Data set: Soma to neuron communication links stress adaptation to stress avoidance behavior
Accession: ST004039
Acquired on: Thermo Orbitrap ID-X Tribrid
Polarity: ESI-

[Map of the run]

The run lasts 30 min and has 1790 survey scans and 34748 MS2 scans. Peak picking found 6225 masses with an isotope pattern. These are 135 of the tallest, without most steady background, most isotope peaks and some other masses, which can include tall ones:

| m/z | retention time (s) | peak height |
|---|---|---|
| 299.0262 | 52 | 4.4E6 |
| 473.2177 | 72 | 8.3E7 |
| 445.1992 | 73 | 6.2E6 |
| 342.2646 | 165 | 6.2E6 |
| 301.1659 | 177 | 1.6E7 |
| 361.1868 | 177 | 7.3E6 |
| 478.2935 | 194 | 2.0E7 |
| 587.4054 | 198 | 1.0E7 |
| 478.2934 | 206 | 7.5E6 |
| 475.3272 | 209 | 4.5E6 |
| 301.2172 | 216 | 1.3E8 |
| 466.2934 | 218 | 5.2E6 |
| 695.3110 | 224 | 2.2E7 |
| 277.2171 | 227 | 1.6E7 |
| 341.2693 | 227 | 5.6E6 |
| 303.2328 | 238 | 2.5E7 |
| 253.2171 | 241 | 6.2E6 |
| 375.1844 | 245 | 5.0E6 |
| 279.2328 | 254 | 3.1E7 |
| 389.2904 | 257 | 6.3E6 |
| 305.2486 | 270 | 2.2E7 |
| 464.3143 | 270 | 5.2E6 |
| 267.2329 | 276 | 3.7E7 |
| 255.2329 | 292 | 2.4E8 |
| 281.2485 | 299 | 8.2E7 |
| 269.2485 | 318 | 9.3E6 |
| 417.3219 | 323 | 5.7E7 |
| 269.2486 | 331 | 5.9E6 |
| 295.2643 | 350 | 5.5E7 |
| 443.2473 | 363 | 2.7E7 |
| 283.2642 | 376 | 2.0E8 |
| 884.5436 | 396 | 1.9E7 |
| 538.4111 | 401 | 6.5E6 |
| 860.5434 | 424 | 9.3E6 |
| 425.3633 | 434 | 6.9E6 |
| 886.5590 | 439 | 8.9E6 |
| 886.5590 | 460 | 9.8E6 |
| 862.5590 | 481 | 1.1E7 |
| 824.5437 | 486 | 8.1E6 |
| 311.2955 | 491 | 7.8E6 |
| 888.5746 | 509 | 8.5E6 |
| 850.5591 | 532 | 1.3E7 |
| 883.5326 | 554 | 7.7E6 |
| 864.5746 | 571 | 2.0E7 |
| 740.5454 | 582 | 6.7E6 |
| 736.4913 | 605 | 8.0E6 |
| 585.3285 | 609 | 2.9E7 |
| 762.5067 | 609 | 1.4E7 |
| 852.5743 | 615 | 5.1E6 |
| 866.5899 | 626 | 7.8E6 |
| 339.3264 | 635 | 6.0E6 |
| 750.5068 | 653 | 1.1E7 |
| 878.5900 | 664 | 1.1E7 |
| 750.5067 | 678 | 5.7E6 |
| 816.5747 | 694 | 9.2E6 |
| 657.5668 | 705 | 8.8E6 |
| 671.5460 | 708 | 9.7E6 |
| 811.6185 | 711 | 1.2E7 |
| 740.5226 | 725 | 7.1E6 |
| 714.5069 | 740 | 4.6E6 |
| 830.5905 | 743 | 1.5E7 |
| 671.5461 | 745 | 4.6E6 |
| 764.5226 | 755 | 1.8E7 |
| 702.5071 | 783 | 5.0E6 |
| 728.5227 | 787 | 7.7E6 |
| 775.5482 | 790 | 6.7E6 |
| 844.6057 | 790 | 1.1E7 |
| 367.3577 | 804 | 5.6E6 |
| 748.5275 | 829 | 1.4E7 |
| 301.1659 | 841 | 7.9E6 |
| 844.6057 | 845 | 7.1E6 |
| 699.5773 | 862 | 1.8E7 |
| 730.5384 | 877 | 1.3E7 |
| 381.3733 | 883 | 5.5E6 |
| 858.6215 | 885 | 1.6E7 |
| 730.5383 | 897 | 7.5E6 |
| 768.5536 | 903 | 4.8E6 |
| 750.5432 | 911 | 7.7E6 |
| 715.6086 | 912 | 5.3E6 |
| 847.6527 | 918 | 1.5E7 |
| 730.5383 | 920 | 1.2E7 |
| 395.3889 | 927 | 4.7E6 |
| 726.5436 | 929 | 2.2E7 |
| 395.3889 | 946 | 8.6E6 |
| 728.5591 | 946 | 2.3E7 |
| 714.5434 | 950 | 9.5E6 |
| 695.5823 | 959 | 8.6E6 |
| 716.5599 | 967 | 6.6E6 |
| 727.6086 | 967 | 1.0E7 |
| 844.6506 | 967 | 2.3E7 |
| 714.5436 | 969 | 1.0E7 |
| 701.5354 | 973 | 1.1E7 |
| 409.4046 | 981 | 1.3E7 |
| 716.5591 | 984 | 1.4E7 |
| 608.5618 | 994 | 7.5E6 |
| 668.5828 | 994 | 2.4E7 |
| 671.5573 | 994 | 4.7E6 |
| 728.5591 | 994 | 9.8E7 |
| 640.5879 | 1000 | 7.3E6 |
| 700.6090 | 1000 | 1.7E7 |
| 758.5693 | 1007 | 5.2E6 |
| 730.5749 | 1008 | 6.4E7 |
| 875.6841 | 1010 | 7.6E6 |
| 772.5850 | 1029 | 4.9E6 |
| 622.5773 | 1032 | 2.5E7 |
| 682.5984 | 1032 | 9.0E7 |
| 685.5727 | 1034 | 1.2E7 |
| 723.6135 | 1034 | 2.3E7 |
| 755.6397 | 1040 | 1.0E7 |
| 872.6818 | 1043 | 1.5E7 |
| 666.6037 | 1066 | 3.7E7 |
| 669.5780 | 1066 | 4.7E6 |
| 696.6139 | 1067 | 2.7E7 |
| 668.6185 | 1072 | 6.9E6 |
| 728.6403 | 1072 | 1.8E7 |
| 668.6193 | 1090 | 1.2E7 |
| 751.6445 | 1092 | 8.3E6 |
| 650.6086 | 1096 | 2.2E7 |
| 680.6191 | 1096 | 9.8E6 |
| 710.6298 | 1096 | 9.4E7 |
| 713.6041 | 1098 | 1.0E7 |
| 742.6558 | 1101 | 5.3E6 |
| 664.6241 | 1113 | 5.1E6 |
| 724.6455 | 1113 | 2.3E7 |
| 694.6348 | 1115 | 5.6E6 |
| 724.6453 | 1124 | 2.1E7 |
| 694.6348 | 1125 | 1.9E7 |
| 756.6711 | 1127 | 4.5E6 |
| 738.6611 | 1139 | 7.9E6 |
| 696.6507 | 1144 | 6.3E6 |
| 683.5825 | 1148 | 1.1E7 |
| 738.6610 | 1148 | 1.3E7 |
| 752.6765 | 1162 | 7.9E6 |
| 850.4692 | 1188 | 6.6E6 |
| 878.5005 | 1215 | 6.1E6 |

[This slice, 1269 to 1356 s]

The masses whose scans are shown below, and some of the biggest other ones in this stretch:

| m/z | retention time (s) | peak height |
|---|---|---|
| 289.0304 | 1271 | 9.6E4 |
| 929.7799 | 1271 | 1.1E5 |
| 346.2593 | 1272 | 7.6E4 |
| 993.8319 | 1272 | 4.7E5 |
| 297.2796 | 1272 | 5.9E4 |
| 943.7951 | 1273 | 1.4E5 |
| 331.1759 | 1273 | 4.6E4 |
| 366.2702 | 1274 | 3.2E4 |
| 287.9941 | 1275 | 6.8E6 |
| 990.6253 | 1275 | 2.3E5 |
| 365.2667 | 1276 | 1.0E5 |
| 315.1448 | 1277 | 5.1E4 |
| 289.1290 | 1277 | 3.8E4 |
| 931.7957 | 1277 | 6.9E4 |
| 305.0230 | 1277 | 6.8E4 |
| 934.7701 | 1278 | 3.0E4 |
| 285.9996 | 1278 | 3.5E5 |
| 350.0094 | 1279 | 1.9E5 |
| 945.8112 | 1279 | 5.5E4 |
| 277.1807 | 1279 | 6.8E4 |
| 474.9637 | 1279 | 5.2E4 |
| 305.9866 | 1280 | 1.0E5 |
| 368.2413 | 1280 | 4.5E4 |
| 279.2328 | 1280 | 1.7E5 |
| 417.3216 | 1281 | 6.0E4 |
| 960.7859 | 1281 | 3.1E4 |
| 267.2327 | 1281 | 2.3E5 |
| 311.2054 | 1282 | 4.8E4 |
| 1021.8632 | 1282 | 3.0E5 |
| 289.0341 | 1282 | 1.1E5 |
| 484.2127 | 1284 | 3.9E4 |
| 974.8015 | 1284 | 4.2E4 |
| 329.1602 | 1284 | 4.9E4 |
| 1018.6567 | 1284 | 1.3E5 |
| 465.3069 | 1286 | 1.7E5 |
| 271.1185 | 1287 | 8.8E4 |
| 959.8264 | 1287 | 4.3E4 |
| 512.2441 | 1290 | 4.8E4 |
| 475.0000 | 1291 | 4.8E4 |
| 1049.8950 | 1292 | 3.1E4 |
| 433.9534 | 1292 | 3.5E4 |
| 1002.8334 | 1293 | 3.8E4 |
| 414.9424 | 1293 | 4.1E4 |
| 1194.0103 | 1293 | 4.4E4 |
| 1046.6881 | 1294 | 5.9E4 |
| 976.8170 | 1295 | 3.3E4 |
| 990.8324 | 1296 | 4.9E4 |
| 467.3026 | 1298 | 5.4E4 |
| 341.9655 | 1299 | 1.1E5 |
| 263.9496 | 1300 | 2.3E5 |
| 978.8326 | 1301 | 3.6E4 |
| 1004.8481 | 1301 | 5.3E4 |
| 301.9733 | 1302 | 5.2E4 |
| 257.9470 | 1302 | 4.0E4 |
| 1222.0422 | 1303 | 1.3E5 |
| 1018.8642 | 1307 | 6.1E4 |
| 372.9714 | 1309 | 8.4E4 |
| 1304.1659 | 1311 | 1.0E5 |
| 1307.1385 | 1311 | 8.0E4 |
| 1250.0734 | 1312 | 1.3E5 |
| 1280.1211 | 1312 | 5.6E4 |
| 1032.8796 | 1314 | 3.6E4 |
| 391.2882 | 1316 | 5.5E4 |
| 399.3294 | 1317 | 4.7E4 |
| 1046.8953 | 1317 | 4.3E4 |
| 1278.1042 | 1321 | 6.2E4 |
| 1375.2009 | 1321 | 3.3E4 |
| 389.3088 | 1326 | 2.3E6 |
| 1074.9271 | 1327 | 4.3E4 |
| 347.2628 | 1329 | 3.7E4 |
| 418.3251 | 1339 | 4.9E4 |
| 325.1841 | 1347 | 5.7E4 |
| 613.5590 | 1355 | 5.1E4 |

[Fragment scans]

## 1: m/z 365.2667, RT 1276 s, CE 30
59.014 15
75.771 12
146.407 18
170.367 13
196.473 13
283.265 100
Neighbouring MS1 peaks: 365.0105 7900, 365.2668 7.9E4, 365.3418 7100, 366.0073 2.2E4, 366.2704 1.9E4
Likely formula C19H38O2 ([M-H+HCOONa]-, ion C20H38NaO4-). Another ion of the same compound would help confirm this.
Peaks: 283.265 C18H35O2-; 59.014 C2H3O2-

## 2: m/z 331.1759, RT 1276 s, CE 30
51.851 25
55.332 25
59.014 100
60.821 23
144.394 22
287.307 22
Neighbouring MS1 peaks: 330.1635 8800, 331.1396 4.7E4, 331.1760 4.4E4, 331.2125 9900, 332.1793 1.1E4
Ion formula probably C16H27O7-. A better scan would help confirm this. Some main peaks are unassigned, so the spectrum may be mixed. The spectrum may be mixed.

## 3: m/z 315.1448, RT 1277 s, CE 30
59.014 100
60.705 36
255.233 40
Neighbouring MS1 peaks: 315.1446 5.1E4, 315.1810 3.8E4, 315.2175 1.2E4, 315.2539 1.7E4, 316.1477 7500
Ion formula probably C15H23O7-. Another ion of the same compound would help confirm this. The spectrum may be mixed.
Peaks: 59.014 C2H3O2-

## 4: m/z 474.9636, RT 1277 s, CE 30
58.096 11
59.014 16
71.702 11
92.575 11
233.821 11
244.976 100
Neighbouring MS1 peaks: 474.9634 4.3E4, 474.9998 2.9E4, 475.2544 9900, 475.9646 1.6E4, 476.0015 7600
Likely inorganic or metal-containing ion. A better scan would help confirm this. The spectrum may be mixed.

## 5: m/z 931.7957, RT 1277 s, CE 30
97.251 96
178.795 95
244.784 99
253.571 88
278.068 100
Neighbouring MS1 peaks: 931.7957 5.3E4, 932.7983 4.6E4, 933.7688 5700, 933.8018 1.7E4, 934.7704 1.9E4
Ion formula probably C58H107O8-. Some main peaks are unassigned, so the spectrum may be mixed.

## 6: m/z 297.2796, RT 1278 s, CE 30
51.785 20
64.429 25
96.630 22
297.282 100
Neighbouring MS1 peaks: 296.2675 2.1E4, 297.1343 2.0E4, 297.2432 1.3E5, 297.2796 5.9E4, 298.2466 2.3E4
Ion formula probably C19H37O2-. A better scan would help confirm this. The spectrum may be mixed.

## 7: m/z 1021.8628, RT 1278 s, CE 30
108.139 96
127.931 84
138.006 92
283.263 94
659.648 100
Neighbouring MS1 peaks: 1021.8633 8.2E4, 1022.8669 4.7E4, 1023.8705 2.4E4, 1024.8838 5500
Ion formula probably C62H117O10-. A better scan would help confirm this. Some main peaks are unassigned, so the spectrum may be mixed.

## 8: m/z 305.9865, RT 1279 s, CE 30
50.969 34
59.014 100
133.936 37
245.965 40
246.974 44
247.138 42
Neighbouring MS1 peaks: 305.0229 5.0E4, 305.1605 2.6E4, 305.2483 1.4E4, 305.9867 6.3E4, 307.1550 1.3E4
Likely inorganic or metal-containing ion.

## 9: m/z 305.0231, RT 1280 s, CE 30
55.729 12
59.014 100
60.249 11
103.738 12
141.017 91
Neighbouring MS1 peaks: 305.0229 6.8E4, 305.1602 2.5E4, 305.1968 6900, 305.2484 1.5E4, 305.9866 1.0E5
Likely salt cluster ion: C8H12O8Na3-.

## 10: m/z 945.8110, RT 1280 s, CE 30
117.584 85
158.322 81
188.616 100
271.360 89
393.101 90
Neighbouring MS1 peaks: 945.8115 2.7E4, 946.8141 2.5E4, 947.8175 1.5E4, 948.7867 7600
Ion formula probably C59H109O8-. A better scan would help confirm this. Some main peaks are unassigned, so the spectrum may be mixed.

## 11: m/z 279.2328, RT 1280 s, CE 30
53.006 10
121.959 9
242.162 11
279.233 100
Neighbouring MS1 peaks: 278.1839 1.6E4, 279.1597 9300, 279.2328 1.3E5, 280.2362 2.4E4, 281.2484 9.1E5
Ion formula C18H31O2-; adduct and structure open. A better scan would help confirm this.

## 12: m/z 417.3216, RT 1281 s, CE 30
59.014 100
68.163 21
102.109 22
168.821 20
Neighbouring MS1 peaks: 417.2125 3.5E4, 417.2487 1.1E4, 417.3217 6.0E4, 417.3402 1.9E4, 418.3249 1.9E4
Ion formula C23H45O6-; adduct and structure open. The spectrum may be mixed.
Peaks: 59.014 C2H3O2-

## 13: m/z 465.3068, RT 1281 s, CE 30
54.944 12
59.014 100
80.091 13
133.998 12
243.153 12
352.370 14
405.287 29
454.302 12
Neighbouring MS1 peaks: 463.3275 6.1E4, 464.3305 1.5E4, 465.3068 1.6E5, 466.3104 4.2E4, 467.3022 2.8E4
Losses from the precursor: C2H4O2 to 405.287.

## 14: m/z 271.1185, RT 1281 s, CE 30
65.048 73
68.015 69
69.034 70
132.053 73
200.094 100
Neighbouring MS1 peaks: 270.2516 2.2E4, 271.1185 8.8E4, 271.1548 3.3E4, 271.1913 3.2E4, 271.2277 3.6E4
Ion formula C13H19O6-; adduct and structure open. A better scan would help confirm this. The spectrum may be mixed.

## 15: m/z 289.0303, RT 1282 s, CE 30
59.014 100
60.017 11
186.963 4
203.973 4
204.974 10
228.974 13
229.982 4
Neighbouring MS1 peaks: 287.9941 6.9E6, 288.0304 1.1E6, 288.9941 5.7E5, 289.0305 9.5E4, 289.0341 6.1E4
Ranked ion formulas (unconfirmed): C9H9N2O9- 0.17. The spectrum may be mixed.

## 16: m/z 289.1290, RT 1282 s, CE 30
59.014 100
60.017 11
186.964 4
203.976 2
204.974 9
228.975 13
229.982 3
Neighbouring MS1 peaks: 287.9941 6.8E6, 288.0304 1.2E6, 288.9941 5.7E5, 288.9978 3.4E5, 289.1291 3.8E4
Ion formula probably C13H21O7-. Another ion of the same compound would help confirm this. The spectrum may be mixed.
Peaks: 59.014 C2H3O2-

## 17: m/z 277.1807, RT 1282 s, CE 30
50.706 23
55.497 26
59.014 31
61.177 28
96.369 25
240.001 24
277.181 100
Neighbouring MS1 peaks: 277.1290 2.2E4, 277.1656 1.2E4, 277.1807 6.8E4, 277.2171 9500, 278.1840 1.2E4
Ion formula C17H25O3-; adduct and structure open. A better scan would help confirm this.

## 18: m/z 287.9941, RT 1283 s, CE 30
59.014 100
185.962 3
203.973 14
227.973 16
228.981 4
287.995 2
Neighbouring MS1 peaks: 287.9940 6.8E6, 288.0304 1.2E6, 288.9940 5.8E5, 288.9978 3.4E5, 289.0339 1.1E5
Losses from the precursor: C2H4O2 to 227.973. Ranked ion formulas (unconfirmed): C8H8N3O5P2- 0.57. Top candidate: [M-H]- of C8H9N3O5P2. Under C8H8N3O5P2-: assigned product ions: 227.973 C6H4N3O3P2-, 203.973 C4H4N3O3P2-, 59.014 C2H3O2-.

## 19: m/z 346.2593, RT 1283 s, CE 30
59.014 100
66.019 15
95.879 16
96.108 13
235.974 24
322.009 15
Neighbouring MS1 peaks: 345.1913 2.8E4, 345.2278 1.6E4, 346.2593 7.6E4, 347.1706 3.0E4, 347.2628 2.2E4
Ion formula probably C18H36NO5-.
Peaks: 59.014 C2H3O2-

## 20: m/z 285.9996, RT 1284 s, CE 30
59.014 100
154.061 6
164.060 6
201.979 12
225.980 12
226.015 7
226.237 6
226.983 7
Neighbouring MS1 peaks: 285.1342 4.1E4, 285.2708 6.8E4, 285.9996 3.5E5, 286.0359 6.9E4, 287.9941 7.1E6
Ranked ion formulas (unconfirmed): C6H10ClN3O6P- 0.22; C7H10Cl2N3O5- 0.20.

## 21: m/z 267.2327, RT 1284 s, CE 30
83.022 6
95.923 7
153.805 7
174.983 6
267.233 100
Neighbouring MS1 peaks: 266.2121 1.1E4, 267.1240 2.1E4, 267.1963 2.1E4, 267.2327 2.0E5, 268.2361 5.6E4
Ion formula probably C17H31O2-. Possibly formed in the source.

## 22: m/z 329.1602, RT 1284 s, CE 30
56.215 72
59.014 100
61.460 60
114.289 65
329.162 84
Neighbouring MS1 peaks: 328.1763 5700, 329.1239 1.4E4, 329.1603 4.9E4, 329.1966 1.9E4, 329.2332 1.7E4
Ion formula probably C16H25O7-. A better scan would help confirm this. Some main peaks are unassigned, so the spectrum may be mixed.

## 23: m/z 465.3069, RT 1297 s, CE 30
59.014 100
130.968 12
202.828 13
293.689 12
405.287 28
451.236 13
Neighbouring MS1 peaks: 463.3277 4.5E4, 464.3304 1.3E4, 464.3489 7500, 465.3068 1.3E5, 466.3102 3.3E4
Losses from the precursor: C2H4O2 to 405.287.

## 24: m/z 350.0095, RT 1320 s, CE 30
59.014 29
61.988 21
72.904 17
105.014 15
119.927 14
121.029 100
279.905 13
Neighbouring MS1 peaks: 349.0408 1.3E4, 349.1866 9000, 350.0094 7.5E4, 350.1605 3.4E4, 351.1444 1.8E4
Ranked ion formulas (unconfirmed): C16H7F3NO3S- 0.19.

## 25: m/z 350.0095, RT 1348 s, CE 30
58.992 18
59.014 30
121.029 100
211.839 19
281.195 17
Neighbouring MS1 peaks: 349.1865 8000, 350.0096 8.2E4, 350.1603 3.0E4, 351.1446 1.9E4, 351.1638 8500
Ranked ion formulas (unconfirmed): C15H10Cl2N3O3- 0.16.

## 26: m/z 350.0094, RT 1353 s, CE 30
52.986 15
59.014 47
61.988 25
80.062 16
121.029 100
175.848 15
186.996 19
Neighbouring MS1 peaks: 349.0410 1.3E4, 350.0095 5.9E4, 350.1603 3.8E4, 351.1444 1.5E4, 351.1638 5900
Ranked ion formulas (unconfirmed): C15H10Cl2N3O3- 0.14.

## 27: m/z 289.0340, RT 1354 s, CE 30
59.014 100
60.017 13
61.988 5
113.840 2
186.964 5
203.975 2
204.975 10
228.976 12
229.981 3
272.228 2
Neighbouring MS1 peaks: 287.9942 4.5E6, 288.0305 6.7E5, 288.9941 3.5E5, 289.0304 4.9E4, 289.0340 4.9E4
No annotation. The spectrum may be mixed.

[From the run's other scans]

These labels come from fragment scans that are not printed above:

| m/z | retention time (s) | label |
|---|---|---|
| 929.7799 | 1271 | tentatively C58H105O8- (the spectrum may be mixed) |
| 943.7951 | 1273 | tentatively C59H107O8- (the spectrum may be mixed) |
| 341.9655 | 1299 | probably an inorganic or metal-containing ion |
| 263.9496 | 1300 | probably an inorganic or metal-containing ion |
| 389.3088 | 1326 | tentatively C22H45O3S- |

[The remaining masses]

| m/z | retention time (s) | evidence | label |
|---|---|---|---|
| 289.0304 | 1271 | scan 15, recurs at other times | unknown (perhaps background, or a peak's tail) |
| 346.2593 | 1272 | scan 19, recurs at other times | tentatively C18H36NO5- (perhaps background, or a peak's tail) |
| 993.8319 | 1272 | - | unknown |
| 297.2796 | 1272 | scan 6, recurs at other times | tentatively C19H37O2- (the spectrum may be mixed) (perhaps background, or a peak's tail) |
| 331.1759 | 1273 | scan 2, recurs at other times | tentatively C16H27O7- (the spectrum may be mixed) (perhaps background, or a peak's tail) |
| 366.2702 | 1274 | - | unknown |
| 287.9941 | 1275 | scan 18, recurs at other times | unknown (perhaps background, or a peak's tail) |
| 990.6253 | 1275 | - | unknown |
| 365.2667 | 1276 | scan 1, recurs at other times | probably C19H38O2 [M-H+HCOONa]- (perhaps background, or a peak's tail) |
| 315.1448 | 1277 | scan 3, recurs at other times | tentatively C15H23O7- (the spectrum may be mixed) (perhaps background, or a peak's tail) |
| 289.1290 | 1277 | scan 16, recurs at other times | tentatively C13H21O7- (the spectrum may be mixed) (perhaps background, or a peak's tail) |
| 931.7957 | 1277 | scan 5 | tentatively C58H107O8- (the spectrum may be mixed) |
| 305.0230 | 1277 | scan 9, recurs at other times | probably a salt cluster ion (perhaps background, or a peak's tail) |
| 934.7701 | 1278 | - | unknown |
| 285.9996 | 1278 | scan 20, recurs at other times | unknown (perhaps background, or a peak's tail) |
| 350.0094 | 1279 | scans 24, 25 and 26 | unknown |
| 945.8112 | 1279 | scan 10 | tentatively C59H109O8- (the spectrum may be mixed) |
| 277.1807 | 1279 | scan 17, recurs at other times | probably C17H25O3- (perhaps background, or a peak's tail) |
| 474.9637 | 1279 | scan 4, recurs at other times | probably an inorganic or metal-containing ion (perhaps background, or a peak's tail) |
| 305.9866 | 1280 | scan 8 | probably an inorganic or metal-containing ion |
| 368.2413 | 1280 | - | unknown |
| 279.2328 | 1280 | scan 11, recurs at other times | probably C18H31O2- (perhaps background, or a peak's tail) |
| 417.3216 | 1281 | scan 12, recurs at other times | C23H45O6- (the spectrum may be mixed) (perhaps background, or a peak's tail) |
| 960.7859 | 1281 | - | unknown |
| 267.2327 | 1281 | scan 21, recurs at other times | tentatively C17H31O2- (perhaps background, or a peak's tail) |
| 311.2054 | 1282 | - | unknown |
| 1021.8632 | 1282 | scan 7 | tentatively C62H117O10- (the spectrum may be mixed) |
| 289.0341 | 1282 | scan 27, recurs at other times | unknown (perhaps background, or a peak's tail) |
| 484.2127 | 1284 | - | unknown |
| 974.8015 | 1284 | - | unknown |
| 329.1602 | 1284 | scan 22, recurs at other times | tentatively C16H25O7- (the spectrum may be mixed) (perhaps background, or a peak's tail) |
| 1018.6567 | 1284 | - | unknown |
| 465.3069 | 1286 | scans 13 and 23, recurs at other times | unknown (perhaps background, or a peak's tail) |
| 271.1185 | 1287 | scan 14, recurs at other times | probably C13H19O6- (the spectrum may be mixed) (perhaps background, or a peak's tail) |
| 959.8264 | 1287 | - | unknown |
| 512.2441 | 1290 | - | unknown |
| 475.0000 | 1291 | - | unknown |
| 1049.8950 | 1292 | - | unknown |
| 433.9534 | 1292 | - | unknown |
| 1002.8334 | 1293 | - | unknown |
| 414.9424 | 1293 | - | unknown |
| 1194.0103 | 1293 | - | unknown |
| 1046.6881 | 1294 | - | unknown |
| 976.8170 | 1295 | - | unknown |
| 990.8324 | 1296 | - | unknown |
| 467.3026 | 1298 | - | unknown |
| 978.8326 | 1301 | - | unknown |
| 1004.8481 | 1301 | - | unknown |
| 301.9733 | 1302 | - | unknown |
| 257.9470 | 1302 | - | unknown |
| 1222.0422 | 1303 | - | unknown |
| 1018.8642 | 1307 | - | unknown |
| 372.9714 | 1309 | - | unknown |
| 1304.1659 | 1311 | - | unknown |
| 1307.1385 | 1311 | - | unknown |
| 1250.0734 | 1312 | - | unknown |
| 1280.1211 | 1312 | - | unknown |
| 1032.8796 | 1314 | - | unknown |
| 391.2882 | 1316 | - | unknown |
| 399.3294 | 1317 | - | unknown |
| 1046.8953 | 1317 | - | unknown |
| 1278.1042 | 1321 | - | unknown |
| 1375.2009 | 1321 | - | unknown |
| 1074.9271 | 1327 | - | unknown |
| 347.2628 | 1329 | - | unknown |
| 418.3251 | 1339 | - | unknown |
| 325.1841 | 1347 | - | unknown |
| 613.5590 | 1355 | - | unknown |